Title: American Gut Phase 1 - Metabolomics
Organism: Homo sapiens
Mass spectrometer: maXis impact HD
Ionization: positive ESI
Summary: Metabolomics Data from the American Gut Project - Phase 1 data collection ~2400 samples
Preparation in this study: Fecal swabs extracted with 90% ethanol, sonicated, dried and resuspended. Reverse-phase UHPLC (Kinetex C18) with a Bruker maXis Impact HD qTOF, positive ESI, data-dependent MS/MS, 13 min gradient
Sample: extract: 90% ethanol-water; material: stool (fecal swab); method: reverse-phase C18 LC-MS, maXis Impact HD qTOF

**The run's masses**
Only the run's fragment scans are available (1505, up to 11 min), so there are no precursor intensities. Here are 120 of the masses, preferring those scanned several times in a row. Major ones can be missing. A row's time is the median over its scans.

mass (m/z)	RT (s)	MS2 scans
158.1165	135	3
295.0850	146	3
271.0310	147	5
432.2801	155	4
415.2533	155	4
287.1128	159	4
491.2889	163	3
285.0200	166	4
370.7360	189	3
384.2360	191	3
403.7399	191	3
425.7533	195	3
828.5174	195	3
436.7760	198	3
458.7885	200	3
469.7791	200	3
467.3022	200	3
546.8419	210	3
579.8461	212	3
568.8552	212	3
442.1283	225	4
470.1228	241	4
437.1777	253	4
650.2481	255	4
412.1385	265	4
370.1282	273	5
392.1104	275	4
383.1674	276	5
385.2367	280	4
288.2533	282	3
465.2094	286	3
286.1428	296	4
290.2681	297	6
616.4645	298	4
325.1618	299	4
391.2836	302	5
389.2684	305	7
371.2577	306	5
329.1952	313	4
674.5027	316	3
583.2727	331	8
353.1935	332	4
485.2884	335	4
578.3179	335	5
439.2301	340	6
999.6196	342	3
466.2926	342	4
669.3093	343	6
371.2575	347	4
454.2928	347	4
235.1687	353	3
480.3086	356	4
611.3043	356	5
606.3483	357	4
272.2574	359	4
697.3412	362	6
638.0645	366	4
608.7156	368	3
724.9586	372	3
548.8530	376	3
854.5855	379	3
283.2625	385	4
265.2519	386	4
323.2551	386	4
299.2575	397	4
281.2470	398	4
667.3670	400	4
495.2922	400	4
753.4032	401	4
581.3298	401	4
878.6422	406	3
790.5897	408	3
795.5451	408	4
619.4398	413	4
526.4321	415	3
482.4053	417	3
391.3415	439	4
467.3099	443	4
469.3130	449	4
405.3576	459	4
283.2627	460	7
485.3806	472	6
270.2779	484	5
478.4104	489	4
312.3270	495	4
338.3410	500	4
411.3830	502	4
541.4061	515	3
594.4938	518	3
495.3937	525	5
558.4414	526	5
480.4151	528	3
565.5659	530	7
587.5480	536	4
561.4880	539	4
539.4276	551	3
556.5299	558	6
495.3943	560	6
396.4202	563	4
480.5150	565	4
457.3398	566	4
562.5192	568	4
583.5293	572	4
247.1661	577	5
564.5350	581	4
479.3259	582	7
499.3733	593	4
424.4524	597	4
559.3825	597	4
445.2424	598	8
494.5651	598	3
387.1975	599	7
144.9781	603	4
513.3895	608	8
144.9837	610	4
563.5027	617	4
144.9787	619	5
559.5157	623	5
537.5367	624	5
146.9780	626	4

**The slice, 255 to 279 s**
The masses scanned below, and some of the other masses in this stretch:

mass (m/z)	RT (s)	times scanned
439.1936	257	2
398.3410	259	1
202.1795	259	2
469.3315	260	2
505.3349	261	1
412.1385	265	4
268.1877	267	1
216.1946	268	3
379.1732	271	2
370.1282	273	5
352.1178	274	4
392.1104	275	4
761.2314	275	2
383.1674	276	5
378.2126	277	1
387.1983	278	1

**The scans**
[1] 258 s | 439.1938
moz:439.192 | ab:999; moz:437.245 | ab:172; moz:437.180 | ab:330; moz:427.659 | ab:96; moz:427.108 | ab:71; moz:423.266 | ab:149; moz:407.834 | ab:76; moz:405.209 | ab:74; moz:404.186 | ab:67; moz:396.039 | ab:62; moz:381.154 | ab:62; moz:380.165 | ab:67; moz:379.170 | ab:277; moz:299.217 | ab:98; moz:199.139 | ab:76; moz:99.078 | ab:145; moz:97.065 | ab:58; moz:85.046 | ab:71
Best ion formula, uncertain: C20H32NaO9+.

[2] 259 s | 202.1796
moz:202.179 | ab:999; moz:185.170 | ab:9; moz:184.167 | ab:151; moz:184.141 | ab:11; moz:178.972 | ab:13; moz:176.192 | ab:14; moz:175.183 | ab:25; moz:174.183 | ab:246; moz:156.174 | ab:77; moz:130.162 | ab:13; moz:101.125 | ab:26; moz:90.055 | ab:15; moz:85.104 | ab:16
Composition C11H24NO2+; not identified further. This scan alone may not settle the call.

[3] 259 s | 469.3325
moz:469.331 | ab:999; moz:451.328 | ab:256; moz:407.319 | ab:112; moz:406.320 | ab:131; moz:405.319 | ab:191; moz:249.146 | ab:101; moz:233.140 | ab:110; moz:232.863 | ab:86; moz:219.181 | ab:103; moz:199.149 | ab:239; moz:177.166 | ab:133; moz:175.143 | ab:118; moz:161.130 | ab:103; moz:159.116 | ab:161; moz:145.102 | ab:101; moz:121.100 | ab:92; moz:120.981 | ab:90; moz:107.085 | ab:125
Best ion formula, uncertain: C30H45O4+.

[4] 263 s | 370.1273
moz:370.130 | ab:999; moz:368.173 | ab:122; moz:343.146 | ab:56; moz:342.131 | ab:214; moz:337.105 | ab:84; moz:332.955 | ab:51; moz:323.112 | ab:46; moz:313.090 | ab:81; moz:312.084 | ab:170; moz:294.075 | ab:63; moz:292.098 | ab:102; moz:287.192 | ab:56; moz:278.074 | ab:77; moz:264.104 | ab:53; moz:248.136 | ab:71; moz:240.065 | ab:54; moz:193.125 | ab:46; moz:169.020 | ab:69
Best ion formula, uncertain: C20H20NO6+. This scan alone may not settle the call.

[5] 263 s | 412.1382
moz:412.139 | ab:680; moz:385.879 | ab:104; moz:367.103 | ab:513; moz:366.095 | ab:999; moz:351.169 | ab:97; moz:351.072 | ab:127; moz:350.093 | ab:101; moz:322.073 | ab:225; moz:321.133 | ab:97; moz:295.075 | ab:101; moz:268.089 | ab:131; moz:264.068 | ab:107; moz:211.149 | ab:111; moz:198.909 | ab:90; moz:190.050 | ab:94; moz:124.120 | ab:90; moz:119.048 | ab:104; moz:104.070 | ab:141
Best ion formula, uncertain: C22H22NO7+. Estimated probability 0.60.
Ranked candidates for C22H21NO7 [M+H]+: CCOC(=O)CCc1c(C)c2ccc(OCc3ccc([N+](=O)[O-])cc3)cc2oc1=O (31%); CCOC(=O)C1=C(Nc2ccccc2)OC(=Cc2cc(OC)c(O)c(OC)c2)C1=O (4%); CCOC12C(=O)c3ccc(OC)c(OC)c3C(=O)N1CCc1cc3c(cc12)OCO3 (in silico) (3%); other (62%)
Peak formulas, by exact mass: 412.139 C22H22NO7+ (precursor); 367.103 C20H17NO6+•; 366.095 C20H16NO6+ (loss of C2H6O); 351.072 C19H13NO6+•; 295.075 C21H11O2+; 268.089 C20H12O+•; 211.149 C16H19+; 190.050 C10H8NO3+; 119.048 C8H7O+; 104.070 C4H10NO2+

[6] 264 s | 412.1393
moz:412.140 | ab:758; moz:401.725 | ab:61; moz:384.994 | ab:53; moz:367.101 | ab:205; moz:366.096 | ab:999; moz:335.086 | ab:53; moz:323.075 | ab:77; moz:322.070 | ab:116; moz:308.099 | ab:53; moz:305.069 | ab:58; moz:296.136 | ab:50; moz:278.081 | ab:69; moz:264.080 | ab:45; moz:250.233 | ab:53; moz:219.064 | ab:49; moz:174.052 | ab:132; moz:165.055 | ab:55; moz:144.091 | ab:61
Best ion formula, uncertain: C22H22NO7+. Estimated probability 0.78.
Ranked candidates for C22H21NO7 [M+H]+: CCOC(=O)CCc1c(C)c2ccc(OCc3ccc([N+](=O)[O-])cc3)cc2oc1=O (9%); CCOC12C(=O)c3ccc(OC)c(OC)c3C(=O)N1CCc1cc3c(cc12)OCO3 (in silico) (4%); other (87%)
Peak formulas, by exact mass: 412.140 C22H22NO7+ (precursor); 366.096 C20H16NO6+ (loss of C2H6O); 322.070 C18H12NO5+ (loss of C4H10O2); 278.081 C17H12NO3+; 219.064 C12H11O4+; 165.055 C9H9O3+

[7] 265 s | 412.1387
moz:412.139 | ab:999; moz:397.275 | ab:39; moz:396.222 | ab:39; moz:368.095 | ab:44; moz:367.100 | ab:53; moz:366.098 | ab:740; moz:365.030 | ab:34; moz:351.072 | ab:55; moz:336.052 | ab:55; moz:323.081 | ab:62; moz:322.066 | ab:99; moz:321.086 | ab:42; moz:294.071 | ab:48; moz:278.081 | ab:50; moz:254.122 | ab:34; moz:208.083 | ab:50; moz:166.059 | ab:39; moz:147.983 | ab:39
Best ion formula, uncertain: C22H22NO7+. This scan alone may not settle the call. Estimated probability 0.76.
Peak formulas, by exact mass: 412.139 C22H22NO7+ (precursor); 366.098 C20H16NO6+ (loss of C2H6O); 278.081 C17H12NO3+

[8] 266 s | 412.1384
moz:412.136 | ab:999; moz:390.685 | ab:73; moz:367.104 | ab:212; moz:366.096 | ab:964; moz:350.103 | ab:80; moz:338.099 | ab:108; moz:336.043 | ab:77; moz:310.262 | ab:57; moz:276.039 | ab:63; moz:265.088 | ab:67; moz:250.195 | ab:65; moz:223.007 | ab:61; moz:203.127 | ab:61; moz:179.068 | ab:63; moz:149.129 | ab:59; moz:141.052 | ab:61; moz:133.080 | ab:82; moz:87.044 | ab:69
[M+H]+ of C22H21NO7; best candidate, uncertain: CCOC(=O)CCc1c(C)c2ccc(OCc3ccc([N+](=O)[O-])cc3)cc2oc1=O. Estimated probability 0.70.
Ranked candidates for C22H21NO7 [M+H]+: CCOC(=O)CCc1c(C)c2ccc(OCc3ccc([N+](=O)[O-])cc3)cc2oc1=O (70%); other (30%)
Peak formulas, by exact mass: 412.136 C22H22NO7+ (precursor); 367.104 C20H17NO6+•; 366.096 C20H16NO6+ (loss of C2H6O); 350.103 C20H16NO5+ (loss of C2H6O2); 87.044 C4H7O2+

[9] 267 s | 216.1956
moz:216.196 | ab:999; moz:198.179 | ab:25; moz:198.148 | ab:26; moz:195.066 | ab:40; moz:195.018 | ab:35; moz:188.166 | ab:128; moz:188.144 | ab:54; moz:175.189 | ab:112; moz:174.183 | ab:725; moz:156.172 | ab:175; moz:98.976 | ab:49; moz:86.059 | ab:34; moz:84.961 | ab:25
Composition C12H26NO2+; not identified further. This scan alone may not settle the call.

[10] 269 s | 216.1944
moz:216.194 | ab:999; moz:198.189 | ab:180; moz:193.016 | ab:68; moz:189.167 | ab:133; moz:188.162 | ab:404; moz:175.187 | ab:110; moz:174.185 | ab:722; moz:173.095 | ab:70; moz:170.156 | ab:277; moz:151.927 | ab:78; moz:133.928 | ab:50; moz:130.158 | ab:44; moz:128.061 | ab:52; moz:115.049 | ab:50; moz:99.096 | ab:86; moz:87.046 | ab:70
Composition C12H26NO2+; not identified further. This scan alone may not settle the call.

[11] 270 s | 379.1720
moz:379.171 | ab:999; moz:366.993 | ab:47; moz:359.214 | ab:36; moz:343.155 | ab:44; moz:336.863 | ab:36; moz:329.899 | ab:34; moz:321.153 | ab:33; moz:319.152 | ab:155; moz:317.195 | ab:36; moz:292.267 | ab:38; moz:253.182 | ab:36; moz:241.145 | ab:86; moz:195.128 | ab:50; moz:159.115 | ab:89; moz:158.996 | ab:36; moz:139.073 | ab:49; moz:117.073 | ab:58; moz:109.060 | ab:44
Best ion formula, uncertain: C18H28NaO7+.

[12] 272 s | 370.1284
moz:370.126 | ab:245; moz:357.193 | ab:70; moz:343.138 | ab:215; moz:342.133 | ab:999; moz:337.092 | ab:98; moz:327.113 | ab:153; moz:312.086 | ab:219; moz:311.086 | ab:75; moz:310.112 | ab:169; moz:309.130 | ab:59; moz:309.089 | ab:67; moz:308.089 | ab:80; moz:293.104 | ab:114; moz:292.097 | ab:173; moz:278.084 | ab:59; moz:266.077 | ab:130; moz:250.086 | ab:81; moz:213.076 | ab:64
Best ion formula, uncertain: C20H20NO6+. Estimated probability 0.84.
Peak formulas, by exact mass: 370.126 C20H20NO6+ (precursor); 342.133 C19H20NO5+ (loss of CO); 312.086 C17H14NO5+ (loss of C3H6O); 308.089 C18H14NO4+ (loss of C2H6O2); 293.104 C18H15NO3+•; 292.097 C18H14NO3+ (loss of C2H6O3); 266.077 C13H14O6+•; 250.086 C16H12NO2+; 213.076 C10H13O5+

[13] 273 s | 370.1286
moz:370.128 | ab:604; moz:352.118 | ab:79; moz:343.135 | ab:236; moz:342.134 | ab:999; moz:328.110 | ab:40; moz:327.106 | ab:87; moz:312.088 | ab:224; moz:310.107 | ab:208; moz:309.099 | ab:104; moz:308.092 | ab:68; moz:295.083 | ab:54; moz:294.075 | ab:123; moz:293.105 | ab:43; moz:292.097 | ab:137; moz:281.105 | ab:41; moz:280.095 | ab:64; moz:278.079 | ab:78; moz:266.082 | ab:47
Likely formula C20H19NO6 ([M+H]+, ion C20H20NO6+). Estimated probability 0.97.
Ranked candidates for C20H19NO6 [M+H]+: COc1ccc(C=C2c3cc4c(cc3CCN2C=O)OCO4)c(O)c1OC (8%); COc1c(O)ccc(-c2ccc3cc(O)c(O)cc3c2N(C)C=O)c1OC (in silico) (4%); other (88%)
Peak formulas, by exact mass: 370.128 C20H20NO6+ (precursor); 352.118 C20H18NO5+ (loss of H2O); 342.134 C19H20NO5+ (loss of CO); 312.088 C17H14NO5+ (loss of C3H6O); 310.107 C18H16NO4+ (loss of C2H4O2); 309.099 C18H15NO4+•; 308.092 C18H14NO4+ (loss of C2H6O2); 294.075 C17H12NO4+ (loss of C3H8O2); 292.097 C18H14NO3+ (loss of C2H6O3); 280.095 C17H14NO3+ (loss of C3H6O3); 266.082 C16H12NO3+

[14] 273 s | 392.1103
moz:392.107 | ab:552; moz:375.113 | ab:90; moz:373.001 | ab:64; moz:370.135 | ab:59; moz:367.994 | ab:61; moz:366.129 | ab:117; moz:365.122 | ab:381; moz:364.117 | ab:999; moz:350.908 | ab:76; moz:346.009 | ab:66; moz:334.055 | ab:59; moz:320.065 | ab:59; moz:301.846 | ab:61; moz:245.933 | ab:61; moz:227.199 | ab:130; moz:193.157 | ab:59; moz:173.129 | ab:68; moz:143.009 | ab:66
Elutes with scan 13, and the two masses fit one molecule, C20H19NO6, as [M+H]+ there and [M+Na]+ here. So this ion is probably C20H19NNaO6+.
Peak formulas, by exact mass: 392.107 C20H19NNaO6+ (precursor); 364.117 C19H19NNaO5+ (loss of CO)

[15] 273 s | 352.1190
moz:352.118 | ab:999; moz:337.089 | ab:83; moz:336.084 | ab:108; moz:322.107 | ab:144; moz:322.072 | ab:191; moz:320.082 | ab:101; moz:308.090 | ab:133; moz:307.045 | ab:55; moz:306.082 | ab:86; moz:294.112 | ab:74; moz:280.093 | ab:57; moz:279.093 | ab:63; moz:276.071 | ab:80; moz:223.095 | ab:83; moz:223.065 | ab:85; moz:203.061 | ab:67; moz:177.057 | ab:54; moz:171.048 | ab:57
Best ion formula, uncertain: C20H18NO5+.

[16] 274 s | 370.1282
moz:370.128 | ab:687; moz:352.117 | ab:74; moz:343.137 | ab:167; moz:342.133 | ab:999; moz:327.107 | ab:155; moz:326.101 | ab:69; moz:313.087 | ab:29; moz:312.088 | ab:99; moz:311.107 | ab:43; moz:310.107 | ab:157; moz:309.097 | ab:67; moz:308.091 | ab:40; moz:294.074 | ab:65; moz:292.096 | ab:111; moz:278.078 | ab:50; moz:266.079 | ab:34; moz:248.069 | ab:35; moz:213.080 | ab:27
Likely formula C20H19NO6 ([M+H]+, ion C20H20NO6+). Estimated probability 0.98.
Ranked candidates for C20H19NO6 [M+H]+: COc1ccc(C=C2c3cc4c(cc3CCN2C=O)OCO4)c(O)c1OC (8%); COc1c(O)ccc(-c2ccc3cc(O)c(O)cc3c2N(C)C=O)c1OC (in silico) (4%); other (88%)
Peak formulas, by exact mass: 370.128 C20H20NO6+ (precursor); 352.117 C20H18NO5+ (loss of H2O); 342.133 C19H20NO5+ (loss of CO); 326.101 C18H16NO5+ (loss of C2H4O); 312.088 C17H14NO5+ (loss of C3H6O); 310.107 C18H16NO4+ (loss of C2H4O2); 308.091 C18H14NO4+ (loss of C2H6O2); 294.074 C17H12NO4+ (loss of C3H8O2); 292.096 C18H14NO3+ (loss of C2H6O3)

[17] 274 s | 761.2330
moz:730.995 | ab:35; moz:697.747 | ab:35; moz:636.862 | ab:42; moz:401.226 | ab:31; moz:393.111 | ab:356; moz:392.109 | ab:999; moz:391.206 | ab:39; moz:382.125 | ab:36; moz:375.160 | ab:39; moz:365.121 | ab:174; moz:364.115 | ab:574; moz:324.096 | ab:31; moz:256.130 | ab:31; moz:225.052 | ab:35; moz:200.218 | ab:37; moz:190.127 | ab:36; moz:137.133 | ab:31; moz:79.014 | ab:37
Appears at about the same time as scan 13, and the two masses fit one molecule, C20H19NO6, as [M+H]+ there and [2M+Na]+ here. The ion is then C40H38N2NaO12+.
Peak formulas, by exact mass: 392.109 C20H19NNaO6+; 364.115 C19H19NNaO5+

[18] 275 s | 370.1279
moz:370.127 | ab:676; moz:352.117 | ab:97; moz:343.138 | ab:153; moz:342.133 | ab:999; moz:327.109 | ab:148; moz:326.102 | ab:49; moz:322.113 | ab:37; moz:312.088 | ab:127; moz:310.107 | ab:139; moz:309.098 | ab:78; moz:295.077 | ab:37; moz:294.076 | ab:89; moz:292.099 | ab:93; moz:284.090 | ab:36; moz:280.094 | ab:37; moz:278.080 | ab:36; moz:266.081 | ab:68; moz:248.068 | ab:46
Likely formula C20H19NO6 ([M+H]+, ion C20H20NO6+). Estimated probability 0.98.
Ranked candidates for C20H19NO6 [M+H]+: COc1ccc(C=C2c3cc4c(cc3CCN2C=O)OCO4)c(O)c1OC (8%); COc1c(O)ccc(-c2ccc3cc(O)c(O)cc3c2N(C)C=O)c1OC (in silico) (4%); other (88%)
Peak formulas, by exact mass: 370.127 C20H20NO6+ (precursor); 352.117 C20H18NO5+ (loss of H2O); 342.133 C19H20NO5+ (loss of CO); 327.109 C18H17NO5+•; 326.102 C18H16NO5+ (loss of C2H4O); 312.088 C17H14NO5+ (loss of C3H6O); 310.107 C18H16NO4+ (loss of C2H4O2); 294.076 C17H12NO4+ (loss of C3H8O2); 266.081 C16H12NO3+

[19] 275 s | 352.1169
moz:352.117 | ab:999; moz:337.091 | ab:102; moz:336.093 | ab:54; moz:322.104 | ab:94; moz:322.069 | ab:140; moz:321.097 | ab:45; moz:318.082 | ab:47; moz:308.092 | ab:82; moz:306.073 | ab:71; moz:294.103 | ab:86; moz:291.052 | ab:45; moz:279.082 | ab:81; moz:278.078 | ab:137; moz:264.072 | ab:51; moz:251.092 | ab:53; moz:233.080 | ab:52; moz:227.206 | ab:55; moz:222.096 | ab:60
Best ion formula, uncertain: C20H18NO5+.

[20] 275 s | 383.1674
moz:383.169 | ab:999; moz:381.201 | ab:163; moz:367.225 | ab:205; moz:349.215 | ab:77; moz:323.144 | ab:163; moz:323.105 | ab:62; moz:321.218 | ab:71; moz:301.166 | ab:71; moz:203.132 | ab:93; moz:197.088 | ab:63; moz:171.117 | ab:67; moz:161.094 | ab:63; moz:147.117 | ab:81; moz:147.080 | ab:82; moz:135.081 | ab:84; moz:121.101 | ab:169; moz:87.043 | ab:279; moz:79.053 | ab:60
Best ion formula, uncertain: C17H28NaO8+. This scan alone may not settle the call.

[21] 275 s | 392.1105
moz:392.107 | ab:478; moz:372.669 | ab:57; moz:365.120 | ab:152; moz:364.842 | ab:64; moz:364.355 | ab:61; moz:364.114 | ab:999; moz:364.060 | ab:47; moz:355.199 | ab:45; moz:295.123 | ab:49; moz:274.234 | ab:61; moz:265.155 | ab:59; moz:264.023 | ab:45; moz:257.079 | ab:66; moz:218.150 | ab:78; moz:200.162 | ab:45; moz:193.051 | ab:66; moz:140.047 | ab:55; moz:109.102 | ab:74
Elutes with scan 13, and together they fit one molecule, C20H19NO6, as [M+H]+ there and [M+Na]+ here. So this ion is probably C20H19NNaO6+.
Peak formulas, by exact mass: 392.107 C20H19NNaO6+ (precursor); 364.114 C19H19NNaO5+ (loss of CO); 140.047 C8H7NNa+; 109.102 C8H13+

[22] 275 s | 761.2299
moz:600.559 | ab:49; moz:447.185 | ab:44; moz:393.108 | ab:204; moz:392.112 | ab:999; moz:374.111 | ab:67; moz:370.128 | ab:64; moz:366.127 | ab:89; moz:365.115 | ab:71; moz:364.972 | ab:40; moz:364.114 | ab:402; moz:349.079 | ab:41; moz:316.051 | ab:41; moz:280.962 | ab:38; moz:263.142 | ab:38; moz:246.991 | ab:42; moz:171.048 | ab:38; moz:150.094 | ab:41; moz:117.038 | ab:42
Appears at about the same time as scan 13, and the two masses fit one molecule, C20H19NO6, as [M+H]+ there and [2M+Na]+ here. The ion is then C40H38N2NaO12+.
Peak formulas, by exact mass: 370.128 C20H20NO6+; 366.127 C28H16N+; 364.114 C19H19NNaO5+; 316.051 C8H14NO12+

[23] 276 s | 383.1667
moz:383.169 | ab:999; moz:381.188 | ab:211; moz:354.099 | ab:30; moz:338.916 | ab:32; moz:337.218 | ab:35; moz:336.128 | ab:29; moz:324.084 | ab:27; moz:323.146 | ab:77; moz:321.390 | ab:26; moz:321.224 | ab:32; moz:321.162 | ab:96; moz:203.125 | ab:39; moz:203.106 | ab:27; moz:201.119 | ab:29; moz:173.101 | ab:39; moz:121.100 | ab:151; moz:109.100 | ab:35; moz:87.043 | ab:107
Best ion formula, uncertain: C17H28NaO8+. This scan alone may not settle the call.

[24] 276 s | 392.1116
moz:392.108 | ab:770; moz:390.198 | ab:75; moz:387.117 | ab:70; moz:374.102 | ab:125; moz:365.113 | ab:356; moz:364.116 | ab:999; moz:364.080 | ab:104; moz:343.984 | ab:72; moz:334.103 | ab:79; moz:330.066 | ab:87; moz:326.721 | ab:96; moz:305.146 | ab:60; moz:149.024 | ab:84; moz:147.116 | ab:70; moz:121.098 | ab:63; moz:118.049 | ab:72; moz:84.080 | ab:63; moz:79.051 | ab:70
Appears at about the same time as scan 13, and the two masses fit one molecule, C20H19NO6, as [M+H]+ there and [M+Na]+ here. That would make the ion C20H19NNaO6+.
Peak formulas, by exact mass: 392.108 C20H19NNaO6+ (precursor); 364.116 C19H19NNaO5+ (loss of CO); 364.080 C18H15NNaO6+ (loss of C2H4); 334.103 C18H17NNaO4+ (loss of C2H2O2); 147.116 C11H15+; 118.049 C4H8NO3+; 84.080 C5H10N+

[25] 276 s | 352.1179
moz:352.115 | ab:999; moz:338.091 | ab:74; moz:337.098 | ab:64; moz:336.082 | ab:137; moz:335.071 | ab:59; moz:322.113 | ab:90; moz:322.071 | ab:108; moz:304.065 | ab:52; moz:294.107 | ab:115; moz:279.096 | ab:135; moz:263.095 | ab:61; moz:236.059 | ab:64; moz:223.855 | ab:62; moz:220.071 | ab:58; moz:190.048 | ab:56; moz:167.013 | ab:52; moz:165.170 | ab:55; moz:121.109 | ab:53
Best ion formula, uncertain: C20H18NO5+.

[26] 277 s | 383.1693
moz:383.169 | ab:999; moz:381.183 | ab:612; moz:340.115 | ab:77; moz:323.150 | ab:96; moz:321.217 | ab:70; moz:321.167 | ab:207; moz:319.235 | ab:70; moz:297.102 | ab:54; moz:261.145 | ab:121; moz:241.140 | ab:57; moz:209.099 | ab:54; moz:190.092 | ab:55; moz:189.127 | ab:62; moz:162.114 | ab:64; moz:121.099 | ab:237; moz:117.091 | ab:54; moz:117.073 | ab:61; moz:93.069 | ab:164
Best ion formula, uncertain: C17H28NaO8+. This scan alone may not settle the call.

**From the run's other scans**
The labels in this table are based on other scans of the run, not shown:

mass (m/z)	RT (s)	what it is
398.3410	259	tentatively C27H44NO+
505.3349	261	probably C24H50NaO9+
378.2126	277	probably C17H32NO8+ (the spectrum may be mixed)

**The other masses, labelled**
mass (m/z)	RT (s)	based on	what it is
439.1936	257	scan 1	tentatively C20H32NaO9+
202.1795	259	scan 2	probably C11H24NO2+
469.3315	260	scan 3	tentatively C30H45O4+
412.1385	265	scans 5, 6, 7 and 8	tentatively CCOC(=O)CCc1c(C)c2ccc(OCc3ccc([N+](=O)[O-])cc3)cc2oc1=O, C22H21NO7 [M+H]+
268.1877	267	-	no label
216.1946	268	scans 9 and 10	probably C12H26NO2+
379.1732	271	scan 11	tentatively C18H28NaO7+
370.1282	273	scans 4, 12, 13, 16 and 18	probably C20H19NO6 [M+H]+
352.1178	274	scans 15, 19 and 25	tentatively C20H18NO5+
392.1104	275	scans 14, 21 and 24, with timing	probably [M+Na]+ of the molecule that gives 370.1282 (C20H19NO6)
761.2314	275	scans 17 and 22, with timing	probably [2M+Na]+ of the molecule that gives 370.1282 (C20H19NO6)
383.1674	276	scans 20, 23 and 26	tentatively C17H28NaO8+
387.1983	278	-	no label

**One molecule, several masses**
- At 273 s, 3 masses probably come from one molecule, C20H19NO6: 370.1282 [M+H]+, 392.1104 [M+Na]+ and 761.2314 [2M+Na]+.